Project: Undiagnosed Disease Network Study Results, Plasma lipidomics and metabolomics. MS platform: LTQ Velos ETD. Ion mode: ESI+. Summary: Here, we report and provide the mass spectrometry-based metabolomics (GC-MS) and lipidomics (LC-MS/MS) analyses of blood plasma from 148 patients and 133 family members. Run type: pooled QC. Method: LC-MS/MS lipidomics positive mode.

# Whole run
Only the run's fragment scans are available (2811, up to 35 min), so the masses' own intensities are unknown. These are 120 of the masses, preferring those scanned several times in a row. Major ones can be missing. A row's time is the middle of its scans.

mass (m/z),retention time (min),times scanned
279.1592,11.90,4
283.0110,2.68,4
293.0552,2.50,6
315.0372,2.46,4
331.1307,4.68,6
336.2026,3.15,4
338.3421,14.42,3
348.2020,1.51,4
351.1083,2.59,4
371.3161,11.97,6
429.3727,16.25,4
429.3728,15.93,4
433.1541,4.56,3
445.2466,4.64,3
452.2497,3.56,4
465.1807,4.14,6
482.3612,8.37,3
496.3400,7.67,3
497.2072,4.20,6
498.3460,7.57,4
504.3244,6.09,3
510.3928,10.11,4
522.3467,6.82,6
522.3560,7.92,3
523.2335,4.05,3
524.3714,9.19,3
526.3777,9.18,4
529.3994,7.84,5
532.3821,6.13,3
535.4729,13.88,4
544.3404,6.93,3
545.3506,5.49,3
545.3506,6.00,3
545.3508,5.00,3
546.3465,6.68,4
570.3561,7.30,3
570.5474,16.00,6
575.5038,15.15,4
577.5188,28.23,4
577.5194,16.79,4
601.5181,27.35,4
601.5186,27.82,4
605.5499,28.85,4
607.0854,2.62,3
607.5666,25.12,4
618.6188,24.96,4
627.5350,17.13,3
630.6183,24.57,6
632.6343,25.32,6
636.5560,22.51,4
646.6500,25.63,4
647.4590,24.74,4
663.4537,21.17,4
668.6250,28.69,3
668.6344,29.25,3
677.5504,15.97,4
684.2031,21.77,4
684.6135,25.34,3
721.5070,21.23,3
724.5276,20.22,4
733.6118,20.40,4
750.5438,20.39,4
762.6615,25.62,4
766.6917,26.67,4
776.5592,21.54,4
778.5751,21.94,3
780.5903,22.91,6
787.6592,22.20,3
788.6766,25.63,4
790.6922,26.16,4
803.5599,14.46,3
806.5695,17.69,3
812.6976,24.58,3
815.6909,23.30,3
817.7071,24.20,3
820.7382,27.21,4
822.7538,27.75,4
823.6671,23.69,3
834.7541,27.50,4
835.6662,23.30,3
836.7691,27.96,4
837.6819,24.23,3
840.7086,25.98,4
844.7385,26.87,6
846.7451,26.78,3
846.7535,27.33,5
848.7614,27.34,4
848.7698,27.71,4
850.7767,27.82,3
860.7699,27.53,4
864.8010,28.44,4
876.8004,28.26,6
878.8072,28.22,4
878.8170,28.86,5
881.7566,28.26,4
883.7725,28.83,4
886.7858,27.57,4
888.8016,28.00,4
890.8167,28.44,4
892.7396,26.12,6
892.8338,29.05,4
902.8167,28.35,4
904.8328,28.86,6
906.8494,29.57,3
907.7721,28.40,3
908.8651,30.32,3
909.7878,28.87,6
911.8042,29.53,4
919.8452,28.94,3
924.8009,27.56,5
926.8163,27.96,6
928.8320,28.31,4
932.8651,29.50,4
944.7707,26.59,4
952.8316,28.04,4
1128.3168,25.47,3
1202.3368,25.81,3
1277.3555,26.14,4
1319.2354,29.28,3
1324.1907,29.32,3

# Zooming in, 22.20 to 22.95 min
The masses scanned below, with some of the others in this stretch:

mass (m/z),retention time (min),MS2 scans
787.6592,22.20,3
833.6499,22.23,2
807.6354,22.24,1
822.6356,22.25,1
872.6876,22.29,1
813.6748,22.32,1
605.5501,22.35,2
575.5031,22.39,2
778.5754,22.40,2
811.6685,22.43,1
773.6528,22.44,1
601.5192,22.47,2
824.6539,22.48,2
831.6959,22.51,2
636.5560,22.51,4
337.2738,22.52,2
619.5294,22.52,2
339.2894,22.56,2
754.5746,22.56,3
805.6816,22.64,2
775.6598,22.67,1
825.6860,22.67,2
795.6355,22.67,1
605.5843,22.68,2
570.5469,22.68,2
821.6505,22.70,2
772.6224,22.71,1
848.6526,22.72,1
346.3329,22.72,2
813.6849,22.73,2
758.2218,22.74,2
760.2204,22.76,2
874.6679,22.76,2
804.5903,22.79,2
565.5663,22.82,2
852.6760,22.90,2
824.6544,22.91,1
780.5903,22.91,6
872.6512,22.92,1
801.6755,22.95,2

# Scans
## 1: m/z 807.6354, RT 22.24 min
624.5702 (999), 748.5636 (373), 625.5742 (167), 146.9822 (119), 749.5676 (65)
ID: A weak lead: SM 40:2;O2, C45H89N2O6P, [M+Na]+.
Peaks: 146.9822: C2H5NaO4P+; 748.5636: C42H80NNaO6P+

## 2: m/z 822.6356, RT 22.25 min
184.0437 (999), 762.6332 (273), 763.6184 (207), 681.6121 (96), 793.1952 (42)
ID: Ion formula probably C48H89NO7P+. This scan alone may not settle the call.

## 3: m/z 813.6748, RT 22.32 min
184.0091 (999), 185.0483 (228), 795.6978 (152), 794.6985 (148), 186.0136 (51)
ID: Ion formula probably C47H92N2O6P+. The selected precursor is its M+2 isotope peak.

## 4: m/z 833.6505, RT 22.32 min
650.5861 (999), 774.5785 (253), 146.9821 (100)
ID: Ion C47H91N2NaO6P+, likely [M+Na]+ of C47H91N2O6P; structure open. Likely class: Sphingolipids.
Peaks: 146.9821: C2H5NaO4P+; 774.5785: C44H82NNaO6P+

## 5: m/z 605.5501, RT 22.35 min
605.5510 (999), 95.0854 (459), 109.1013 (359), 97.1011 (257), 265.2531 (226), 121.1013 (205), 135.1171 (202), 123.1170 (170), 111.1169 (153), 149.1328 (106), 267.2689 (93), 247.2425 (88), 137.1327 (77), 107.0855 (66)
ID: The ion is C39H73O4+. Likely class: Glycerolipids.
Peaks: 95.0854: C7H11+; 97.1011: C7H13+; 107.0855: C8H11+; 109.1013: C8H13+; 111.1169: C8H15+; 121.1013: C9H13+; 123.1170: C9H15+; 135.1171: C10H15+; 137.1327: C10H17+; 149.1328: C11H17+; 247.2425: C18H31+; 265.2531: C18H33O+; 267.2689: C18H35O+; 605.5510: precursor

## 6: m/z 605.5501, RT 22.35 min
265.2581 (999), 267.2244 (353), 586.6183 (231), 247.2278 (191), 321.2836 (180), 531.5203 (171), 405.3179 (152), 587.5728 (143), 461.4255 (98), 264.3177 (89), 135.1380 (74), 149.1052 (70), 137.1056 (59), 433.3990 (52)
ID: Ion formula probably C39H73O4+.

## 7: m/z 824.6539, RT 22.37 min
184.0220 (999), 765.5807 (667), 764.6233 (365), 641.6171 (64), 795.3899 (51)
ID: Ion formula probably C48H91NO7P+. This scan alone may not settle the call. Much of the strong signal is not assigned to this ion.

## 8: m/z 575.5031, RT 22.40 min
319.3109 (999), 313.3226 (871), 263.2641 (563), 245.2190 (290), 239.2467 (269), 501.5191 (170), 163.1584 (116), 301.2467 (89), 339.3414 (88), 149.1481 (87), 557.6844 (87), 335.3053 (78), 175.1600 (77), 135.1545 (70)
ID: The ion is C37H67O4+. This scan alone may not settle the call. Much of the strong signal is not assigned to this ion.

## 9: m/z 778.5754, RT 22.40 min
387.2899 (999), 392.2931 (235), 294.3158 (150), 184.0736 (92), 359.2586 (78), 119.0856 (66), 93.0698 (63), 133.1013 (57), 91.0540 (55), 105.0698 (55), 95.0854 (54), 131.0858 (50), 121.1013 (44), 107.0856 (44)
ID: The ion is C45H81NO7P+. Likely class: Glycerophospholipids.
Peaks: 91.0540: C7H7+; 93.0698: C7H9+; 95.0854: C7H11+; 105.0698: C8H9+; 107.0856: C8H11+; 119.0856: C9H11+; 121.1013: C9H13+; 131.0858: C10H11+; 133.1013: C10H13+; 184.0736: C5H15NO4P+; 294.3158: C20H40N+; 359.2586: C23H35O3+; 387.2899: C25H39O3+; 392.2931: C20H43NO4P+

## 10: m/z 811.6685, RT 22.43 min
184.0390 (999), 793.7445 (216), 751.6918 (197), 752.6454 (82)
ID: Ion formula probably C47H92N2O6P+.
Peaks: 184.0390: C11H6NO2+

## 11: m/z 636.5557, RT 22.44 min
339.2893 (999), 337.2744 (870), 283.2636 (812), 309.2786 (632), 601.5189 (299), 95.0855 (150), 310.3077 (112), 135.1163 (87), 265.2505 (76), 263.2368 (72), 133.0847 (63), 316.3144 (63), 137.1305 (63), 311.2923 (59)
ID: Lipid: DG 18:1_18:2 (C39H70O5, [M+NH4]+).
Peaks: 95.0855: C7H11+; 135.1163: C10H15+; 263.2368: C18H31O+; 283.2636: C18H35O2+; 309.2786: C20H37O2+; 337.2744: C21H37O3+; 339.2893: C21H39O3+; 601.5189: C39H69O4+

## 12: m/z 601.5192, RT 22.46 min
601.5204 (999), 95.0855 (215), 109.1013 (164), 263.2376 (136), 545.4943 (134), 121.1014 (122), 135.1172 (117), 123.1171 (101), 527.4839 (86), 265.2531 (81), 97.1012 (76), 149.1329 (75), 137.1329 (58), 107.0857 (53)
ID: Ion formula probably C39H69O4+.
Peaks: 95.0855: C7H11+; 97.1012: C7H13+; 107.0857: C8H11+; 109.1013: C8H13+; 121.1014: C9H13+; 123.1171: C9H15+; 135.1172: C10H15+; 137.1329: C10H17+; 149.1329: C11H17+; 263.2376: C18H31O+; 265.2531: C18H33O+; 527.4839: C36H63O2+; 545.4943: C36H65O3+; 601.5204: precursor

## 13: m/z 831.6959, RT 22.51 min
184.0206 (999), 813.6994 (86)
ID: Ion formula probably C47H96N2O7P+. This scan alone may not settle the call. Much of the strong signal is not assigned to this ion.

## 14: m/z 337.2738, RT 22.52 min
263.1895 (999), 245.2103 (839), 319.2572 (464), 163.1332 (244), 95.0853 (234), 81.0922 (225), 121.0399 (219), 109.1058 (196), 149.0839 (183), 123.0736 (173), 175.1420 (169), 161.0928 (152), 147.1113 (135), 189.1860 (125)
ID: Ion formula probably C21H37O3+. Much of the strong signal is not assigned to this ion.

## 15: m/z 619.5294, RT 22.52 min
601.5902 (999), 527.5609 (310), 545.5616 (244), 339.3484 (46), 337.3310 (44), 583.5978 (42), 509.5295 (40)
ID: Reads as inorganic or metal-containing ion.

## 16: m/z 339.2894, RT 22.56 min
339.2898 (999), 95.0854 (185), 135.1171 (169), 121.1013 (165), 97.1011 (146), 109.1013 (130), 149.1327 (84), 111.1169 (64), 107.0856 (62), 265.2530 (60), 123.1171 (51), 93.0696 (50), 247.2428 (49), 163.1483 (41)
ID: The ion is C21H39O3+.
Peaks: 93.0696: C7H9+; 95.0854: C7H11+; 97.1011: C7H13+; 107.0856: C8H11+; 109.1013: C8H13+; 111.1169: C8H15+; 121.1013: C9H13+; 123.1171: C9H15+; 135.1171: C10H15+; 149.1327: C11H17+; 163.1483: C12H19+; 247.2428: C18H31+; 265.2530: C18H33O+; 339.2898: precursor

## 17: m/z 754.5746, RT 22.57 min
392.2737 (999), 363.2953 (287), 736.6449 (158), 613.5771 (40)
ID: Ion formula probably C43H81NO7P+.

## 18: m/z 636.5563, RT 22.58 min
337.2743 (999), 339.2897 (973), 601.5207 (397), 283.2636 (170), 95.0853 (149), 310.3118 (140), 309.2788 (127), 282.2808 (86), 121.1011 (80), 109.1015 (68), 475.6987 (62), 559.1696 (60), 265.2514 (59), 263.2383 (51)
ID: [M+NH4]+ of DG 18:1_18:2, C39H70O5 (rule-based lipid annotation).
Peaks: 95.0853: C7H11+; 109.1015: C8H13+; 121.1011: C9H13+; 263.2383: C18H31O+; 283.2636: C18H35O2+; 309.2788: C20H37O2+; 310.3118: C20H40NO+; 337.2743: C21H37O3+; 339.2897: C21H39O3+; 601.5207: C39H69O4+

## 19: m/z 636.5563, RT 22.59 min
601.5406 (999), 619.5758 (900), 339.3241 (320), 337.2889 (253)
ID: Reads as inorganic or metal-containing ion.

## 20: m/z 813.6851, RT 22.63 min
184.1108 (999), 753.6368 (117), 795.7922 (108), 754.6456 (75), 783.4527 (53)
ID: Lipid SM 42:2;O2 (C47H93N2O6P, [M+H]+); chains and positions are not fixed. This scan alone may not settle the call.
Peaks: 184.1108: C6H19NO3P+; 754.6456: C45H89NO5P+

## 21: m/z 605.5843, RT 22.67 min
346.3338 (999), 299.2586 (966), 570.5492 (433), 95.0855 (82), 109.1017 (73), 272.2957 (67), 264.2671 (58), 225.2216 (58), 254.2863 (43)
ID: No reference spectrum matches. Formula: undetermined. Losses from the precursor: H2O + NH3 to 570.5492. By mass alone: 109.1017 C8H13+, 95.0855 C7H11+.

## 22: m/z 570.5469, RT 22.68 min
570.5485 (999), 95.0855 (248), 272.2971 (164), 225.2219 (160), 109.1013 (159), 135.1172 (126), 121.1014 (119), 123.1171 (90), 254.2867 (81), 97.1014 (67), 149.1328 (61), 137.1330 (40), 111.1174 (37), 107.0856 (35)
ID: Ion formula probably C35H72NO4+. This scan alone may not settle the call.
Peaks: 95.0855: C7H11+; 97.1014: C7H13+; 107.0856: C8H11+; 109.1013: C8H13+; 111.1174: C8H15+; 121.1014: C9H13+; 123.1171: C9H15+; 135.1172: C10H15+; 137.1330: C10H17+; 149.1328: C11H17+; 225.2219: C15H29O+; 570.5485: precursor

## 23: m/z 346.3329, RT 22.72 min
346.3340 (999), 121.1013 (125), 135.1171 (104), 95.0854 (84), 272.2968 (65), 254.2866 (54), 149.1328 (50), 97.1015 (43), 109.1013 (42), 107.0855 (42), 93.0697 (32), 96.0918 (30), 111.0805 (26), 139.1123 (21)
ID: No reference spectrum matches. Candidate ion formulas, none certain: C20H44NO3+ 0.22. By mass alone: 139.1123 C9H15O+, 135.1171 C10H15+, 121.1013 C9H13+, 111.0805 C7H11O+, 109.1013 C8H13+, 107.0855 C8H11+, 97.1015 C7H13+, 95.0854 C7H11+, 93.0697 C7H9+.

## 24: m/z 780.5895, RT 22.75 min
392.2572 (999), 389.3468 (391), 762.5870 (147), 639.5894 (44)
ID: A weak lead: PE 40:3, C45H84NO8P, [M+H-H2O]+. This scan alone may not settle the call.
Peaks: 392.2572: C19H39NO5P+

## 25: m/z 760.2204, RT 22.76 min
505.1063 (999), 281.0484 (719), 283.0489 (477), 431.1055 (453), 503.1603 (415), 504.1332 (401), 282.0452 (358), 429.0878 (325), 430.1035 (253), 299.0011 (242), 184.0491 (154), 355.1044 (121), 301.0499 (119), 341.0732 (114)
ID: Reads as siloxane background ion. This scan alone may not settle the call.

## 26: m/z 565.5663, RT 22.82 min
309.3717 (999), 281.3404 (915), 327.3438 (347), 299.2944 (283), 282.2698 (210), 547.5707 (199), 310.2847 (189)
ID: The ion is C36H73N2O2+. This scan alone may not settle the call. Much of the strong signal is not assigned to this ion.

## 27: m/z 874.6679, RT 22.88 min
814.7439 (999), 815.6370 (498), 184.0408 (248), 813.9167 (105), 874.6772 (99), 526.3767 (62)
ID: Ion formula probably C52H93NO7P+. This scan alone may not settle the call. Much of the strong signal is not assigned to this ion.

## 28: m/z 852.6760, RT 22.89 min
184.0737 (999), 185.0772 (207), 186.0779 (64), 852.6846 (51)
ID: Likely the lipid PC O-42:5 (C50H92NO7P, [M+H]+). The selected precursor is its M+2 isotope peak.

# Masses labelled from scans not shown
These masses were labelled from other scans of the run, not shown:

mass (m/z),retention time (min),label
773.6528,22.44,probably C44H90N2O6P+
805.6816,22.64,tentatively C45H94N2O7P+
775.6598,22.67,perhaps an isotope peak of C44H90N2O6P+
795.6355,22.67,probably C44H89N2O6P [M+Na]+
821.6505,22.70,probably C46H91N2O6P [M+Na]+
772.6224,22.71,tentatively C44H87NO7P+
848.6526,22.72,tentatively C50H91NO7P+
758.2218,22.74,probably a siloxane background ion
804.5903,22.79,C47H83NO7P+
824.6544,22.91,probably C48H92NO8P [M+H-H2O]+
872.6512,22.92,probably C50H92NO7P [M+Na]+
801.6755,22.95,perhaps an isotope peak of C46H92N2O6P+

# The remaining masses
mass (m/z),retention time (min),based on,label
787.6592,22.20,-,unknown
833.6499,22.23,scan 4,probably C47H91N2O6P [M+Na]+
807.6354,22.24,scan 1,"tentatively SM 40:2;O2, C45H89N2O6P [M+Na]+"
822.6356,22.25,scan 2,tentatively C48H89NO7P+
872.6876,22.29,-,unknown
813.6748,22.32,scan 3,perhaps an isotope peak of C47H92N2O6P+
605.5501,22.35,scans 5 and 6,C39H73O4+
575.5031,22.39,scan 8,probably C37H67O4+ (the spectrum may be mixed)
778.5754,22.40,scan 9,C45H81NO7P+
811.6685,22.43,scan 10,tentatively C47H92N2O6P+
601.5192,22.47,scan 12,tentatively C39H69O4+
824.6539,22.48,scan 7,tentatively C48H91NO7P+ (the spectrum may be mixed)
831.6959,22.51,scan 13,tentatively C47H96N2O7P+ (the spectrum may be mixed)
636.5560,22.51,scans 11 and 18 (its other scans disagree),"DG 18:1_18:2, C39H70O5 [M+NH4]+"
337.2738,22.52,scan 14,tentatively C21H37O3+ (the spectrum may be mixed)
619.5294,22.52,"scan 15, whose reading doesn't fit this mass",unknown
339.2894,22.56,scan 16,C21H39O3+
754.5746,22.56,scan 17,tentatively C43H81NO7P+
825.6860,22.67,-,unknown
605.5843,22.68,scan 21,unknown
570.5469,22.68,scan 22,tentatively C35H72NO4+
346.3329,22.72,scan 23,unknown
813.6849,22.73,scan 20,"likely SM 42:2;O2, C47H93N2O6P [M+H]+"
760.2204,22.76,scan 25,probably a siloxane background ion
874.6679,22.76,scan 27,tentatively C52H93NO7P+ (the spectrum may be mixed)
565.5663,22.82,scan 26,probably C36H73N2O2+ (the spectrum may be mixed)
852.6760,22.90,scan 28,perhaps an isotope peak of C50H93NO7P+
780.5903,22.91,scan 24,"tentatively PE 40:3, C45H84NO8P [M+H-H2O]+"